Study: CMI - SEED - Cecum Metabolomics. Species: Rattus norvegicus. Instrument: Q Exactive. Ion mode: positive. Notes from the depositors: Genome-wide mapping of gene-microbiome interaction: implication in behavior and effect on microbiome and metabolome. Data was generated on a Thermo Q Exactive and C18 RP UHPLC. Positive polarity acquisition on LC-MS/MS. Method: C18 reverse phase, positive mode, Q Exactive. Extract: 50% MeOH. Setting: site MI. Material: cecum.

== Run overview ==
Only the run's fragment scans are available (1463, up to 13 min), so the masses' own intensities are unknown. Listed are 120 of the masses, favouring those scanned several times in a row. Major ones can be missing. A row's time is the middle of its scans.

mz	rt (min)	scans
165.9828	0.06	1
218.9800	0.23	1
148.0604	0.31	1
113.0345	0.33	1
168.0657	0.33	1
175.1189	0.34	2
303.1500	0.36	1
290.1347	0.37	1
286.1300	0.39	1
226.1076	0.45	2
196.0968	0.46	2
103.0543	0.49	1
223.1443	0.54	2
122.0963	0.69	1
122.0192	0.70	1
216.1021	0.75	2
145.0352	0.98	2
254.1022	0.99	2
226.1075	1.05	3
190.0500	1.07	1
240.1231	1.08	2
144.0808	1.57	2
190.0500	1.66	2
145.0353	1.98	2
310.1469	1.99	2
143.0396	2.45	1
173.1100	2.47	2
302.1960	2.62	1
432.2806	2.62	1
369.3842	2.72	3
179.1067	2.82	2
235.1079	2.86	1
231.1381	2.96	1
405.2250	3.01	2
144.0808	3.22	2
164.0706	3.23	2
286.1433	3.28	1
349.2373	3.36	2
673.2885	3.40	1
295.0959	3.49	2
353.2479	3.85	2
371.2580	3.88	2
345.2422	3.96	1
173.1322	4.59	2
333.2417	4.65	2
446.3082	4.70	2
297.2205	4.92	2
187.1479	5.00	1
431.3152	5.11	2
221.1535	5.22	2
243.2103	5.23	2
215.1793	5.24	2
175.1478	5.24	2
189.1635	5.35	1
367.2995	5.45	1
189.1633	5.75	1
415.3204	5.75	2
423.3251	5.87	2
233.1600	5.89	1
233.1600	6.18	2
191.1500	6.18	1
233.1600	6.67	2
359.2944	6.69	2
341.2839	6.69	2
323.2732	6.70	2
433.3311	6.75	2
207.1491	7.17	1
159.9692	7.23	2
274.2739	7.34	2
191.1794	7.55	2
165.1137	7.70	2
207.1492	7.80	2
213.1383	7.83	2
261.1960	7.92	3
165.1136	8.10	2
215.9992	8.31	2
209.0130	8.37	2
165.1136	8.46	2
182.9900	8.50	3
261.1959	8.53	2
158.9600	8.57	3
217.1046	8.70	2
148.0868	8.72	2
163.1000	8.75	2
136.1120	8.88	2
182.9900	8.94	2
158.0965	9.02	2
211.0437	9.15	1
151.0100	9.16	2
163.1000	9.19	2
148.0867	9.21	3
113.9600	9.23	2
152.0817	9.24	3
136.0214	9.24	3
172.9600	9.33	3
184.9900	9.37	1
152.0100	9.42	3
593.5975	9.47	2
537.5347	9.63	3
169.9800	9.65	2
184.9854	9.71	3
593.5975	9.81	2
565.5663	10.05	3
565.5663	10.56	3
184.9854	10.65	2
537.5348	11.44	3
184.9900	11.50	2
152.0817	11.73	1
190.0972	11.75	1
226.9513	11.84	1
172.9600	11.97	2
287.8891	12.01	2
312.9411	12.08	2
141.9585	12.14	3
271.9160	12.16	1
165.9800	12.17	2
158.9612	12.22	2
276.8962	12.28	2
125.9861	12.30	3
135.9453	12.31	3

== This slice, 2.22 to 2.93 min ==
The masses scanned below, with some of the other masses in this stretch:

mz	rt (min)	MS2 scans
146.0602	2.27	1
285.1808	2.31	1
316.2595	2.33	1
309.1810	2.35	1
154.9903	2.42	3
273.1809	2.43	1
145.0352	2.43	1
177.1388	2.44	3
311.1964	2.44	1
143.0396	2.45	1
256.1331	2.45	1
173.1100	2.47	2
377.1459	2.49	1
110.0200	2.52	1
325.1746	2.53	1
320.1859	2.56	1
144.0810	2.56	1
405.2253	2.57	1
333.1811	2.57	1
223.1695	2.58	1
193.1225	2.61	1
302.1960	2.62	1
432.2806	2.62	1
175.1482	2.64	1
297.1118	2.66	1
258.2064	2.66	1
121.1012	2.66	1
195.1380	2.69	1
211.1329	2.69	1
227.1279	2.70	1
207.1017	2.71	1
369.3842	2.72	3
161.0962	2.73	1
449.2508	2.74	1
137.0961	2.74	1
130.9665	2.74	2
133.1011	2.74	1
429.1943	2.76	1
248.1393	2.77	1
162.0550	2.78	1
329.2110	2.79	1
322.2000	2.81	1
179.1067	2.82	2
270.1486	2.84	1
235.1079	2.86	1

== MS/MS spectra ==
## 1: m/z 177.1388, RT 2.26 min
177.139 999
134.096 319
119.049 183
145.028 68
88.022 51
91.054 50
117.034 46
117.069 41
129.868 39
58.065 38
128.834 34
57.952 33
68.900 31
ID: Composition C11H17N2+; not identified further.

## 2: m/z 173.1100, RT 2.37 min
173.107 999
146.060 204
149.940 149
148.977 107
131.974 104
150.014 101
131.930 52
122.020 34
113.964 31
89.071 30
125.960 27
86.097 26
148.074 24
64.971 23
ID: By mass alone: 86.097 C5H12N+.

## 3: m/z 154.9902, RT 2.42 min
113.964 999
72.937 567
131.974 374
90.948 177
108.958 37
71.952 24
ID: Reads as inorganic or metal-containing ion. (p = 0.80)

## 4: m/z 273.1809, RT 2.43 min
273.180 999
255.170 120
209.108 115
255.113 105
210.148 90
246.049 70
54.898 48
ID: Best ion formula, uncertain: C13H25N2O4+. A better scan would help confirm this.

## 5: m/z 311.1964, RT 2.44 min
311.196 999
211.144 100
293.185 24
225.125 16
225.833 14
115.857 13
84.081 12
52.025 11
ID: Likely formula C16H26N2O4 ([M+H]+, ion C16H27N2O4+). A better scan would help confirm this. (p = 0.83).
Fragment ions:
  m/z 311.196 precursor
  m/z 293.185 C16H25N2O3+
  m/z 211.144 C11H19N2O2+
  m/z 84.081 C5H10N+

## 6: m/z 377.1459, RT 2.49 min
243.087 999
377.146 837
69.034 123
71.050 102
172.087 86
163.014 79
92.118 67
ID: Likely Riboflavin, Cc1cc2nc3c(=O)[nH]c(=O)nc-3n(CC(O)C(O)C(O)CO)c2cc1C (C17H20N4O6, [M+H]+). (p = 0.89). Class: Pteridines and derivatives.
Fragment ions:
  m/z 377.146 precursor
  m/z 243.087 C12H11N4O2+ (*n1c2nc(=O)[nH]c(=O)c-2nc2cc(C)c(C)cc21)
  m/z 172.087 C10H10N3+
  m/z 71.050 C4H7O+
  m/z 69.034 C4H5O+
Chance of each structure for C17H20N4O6 [M+H]+:
  Riboflavin, Cc1cc2nc3c(=O)[nH]c(=O)nc-3n(CC(O)C(O)C(O)CO)c2cc1C, p=0.89
  something else, p=0.11

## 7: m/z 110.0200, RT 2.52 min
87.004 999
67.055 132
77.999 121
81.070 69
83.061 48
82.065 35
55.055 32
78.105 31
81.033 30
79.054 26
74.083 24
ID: Reads as inorganic or metal-containing ion. A better scan would help confirm this. (p = 0.90)

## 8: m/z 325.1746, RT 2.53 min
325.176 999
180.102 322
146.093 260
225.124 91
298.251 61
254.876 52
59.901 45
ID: Best ion formula, uncertain: C16H25N2O5+. A better scan would help confirm this. (p = 0.65).
Fragment ions:
  m/z 325.176 precursor
  m/z 225.124 C11H17N2O3+
  m/z 180.102 C10H14NO2+

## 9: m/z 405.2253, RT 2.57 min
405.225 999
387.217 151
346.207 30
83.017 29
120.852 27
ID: Best ion formula, uncertain: C21H34NaO6+. A better scan would help confirm this.

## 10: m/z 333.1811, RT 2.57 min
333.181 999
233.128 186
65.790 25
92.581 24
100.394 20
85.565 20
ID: Best ion formula, uncertain: C18H25N2O4+. A better scan would help confirm this. (p = 0.85).
Fragment ions:
  m/z 333.181 precursor
  m/z 233.128 C13H17N2O2+

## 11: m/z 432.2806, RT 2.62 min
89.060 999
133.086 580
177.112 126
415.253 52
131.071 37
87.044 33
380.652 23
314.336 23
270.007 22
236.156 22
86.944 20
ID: Likely Nonaethylene glycol, OCCOCCOCCOCCOCCOCCOCCOCCOCCO (C18H38O10, [M+NH4]+). (p = 0.87). Class: Organooxygen compounds.
Fragment ions:
  m/z 415.253 C18H39O10+
  m/z 177.112 C8H17O4+ (*CCOCCOCCOCCO)
  m/z 133.086 C6H13O3+ (*CCOCCOCCO)
  m/z 89.060 C4H9O2+ (*CCOCCO)
Chance of each structure for C18H38O10 [M+NH4]+:
  Nonaethylene glycol, OCCOCCOCCOCCOCCOCCOCCOCCOCCO, p=0.87
  something else, p=0.13

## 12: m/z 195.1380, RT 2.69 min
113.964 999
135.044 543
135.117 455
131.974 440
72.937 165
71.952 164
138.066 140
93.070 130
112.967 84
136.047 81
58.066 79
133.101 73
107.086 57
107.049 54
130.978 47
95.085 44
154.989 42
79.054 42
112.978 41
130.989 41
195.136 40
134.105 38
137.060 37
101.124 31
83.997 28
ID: Likely formula C12H18O2 ([M+H]+, ion C12H19O2+). Some main peaks are unassigned, so the spectrum may be mixed.

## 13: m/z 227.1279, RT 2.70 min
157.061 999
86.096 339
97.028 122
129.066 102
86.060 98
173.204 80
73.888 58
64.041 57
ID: By mass alone: 157.061 C6H9N2O3+, 97.028 C5H5O2+, 86.096 C5H12N+.

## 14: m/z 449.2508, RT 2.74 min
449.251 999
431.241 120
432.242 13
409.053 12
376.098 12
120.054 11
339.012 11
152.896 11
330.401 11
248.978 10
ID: Best ion formula, uncertain: C23H38NaO7+. (p = 0.74).
Fragment ions:
  m/z 449.251 precursor
  m/z 431.241 C23H36NaO6+

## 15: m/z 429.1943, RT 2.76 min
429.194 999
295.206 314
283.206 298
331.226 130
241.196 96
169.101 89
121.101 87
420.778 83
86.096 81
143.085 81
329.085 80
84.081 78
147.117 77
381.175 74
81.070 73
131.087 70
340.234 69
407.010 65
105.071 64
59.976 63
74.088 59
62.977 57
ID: By mass alone: 169.101 C13H13+, 147.117 C11H15+, 143.085 C11H11+, 121.101 C9H13+, 86.096 C5H12N+, 84.081 C5H10N+, 81.070 C6H9+.

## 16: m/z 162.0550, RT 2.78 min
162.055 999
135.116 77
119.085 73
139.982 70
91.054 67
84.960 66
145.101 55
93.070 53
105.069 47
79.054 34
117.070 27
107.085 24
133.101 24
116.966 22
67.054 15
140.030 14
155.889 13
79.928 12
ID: Best ion formula, uncertain: C9H8NO2+. A better scan would help confirm this.

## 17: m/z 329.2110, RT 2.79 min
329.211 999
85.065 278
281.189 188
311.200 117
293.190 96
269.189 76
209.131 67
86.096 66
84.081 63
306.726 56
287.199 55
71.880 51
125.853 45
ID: Neutral losses: H2O to 311.200, 2 H2O to 293.190, C2H4O2 to 269.189. By mass alone: 86.096 C5H12N+, 85.065 C5H9O+, 84.081 C5H10N+.

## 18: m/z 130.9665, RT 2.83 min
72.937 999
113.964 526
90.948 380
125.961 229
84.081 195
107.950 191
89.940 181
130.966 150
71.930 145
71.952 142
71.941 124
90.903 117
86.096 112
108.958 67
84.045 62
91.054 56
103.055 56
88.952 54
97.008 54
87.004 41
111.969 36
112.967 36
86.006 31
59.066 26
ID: Reads as inorganic or metal-containing ion. (p = 0.80)

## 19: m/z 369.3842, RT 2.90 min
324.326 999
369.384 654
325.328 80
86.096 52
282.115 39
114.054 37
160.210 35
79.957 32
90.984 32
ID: Likely Stearamidopropyl dimethylamine, CCCCCCCCCCCCCCCCCC(=O)NCCCN(C)C or a close isomer (C23H48N2O, [M+H]+). (p = 0.77). Class: Fatty Acyls.
Fragment ions:
  m/z 369.384 precursor
  m/z 324.326 C21H42NO+
  m/z 86.096 C5H12N+

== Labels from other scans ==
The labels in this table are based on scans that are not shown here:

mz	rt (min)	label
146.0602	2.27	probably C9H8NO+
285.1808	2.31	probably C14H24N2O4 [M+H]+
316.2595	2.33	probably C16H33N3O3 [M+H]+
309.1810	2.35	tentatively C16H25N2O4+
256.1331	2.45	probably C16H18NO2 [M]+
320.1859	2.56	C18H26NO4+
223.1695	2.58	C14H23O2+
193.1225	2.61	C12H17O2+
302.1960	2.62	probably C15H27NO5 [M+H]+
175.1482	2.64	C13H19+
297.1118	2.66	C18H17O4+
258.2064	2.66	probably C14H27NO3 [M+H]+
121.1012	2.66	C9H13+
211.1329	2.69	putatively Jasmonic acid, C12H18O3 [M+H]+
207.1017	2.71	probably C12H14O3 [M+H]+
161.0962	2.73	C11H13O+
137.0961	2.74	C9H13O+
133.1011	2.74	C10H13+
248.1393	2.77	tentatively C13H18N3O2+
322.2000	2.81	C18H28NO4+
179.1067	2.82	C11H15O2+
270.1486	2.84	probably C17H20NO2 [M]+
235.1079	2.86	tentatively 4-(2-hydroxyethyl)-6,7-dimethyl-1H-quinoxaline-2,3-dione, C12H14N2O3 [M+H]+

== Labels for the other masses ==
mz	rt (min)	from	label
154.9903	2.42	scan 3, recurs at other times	probably an inorganic or metal-containing ion (perhaps background, or a peak's tail)
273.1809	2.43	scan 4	tentatively C13H25N2O4+
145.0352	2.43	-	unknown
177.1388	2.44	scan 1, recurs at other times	probably C11H17N2+ (perhaps background, or a peak's tail)
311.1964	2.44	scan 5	probably C16H26N2O4 [M+H]+
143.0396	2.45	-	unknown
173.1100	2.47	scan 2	unknown
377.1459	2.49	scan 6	likely Riboflavin, C17H20N4O6 [M+H]+
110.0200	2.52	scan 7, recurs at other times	probably an inorganic or metal-containing ion (perhaps background, or a peak's tail)
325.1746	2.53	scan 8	tentatively C16H25N2O5+
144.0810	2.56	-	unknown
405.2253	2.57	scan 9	tentatively C21H34NaO6+
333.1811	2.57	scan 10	tentatively C18H25N2O4+
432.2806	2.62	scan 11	likely Nonaethylene glycol, C18H38O10 [M+NH4]+, usually a lab contaminant
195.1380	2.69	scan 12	probably C12H18O2 [M+H]+ (the spectrum may be mixed)
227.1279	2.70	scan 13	unknown
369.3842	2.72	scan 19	likely Stearamidopropyl dimethylamine or an isomer, C23H48N2O [M+H]+, usually a lab contaminant
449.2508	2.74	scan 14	tentatively C23H38NaO7+
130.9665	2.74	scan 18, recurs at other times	probably an inorganic or metal-containing ion (perhaps background, or a peak's tail)
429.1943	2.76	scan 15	unknown
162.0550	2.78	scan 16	tentatively C9H8NO2+
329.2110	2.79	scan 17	unknown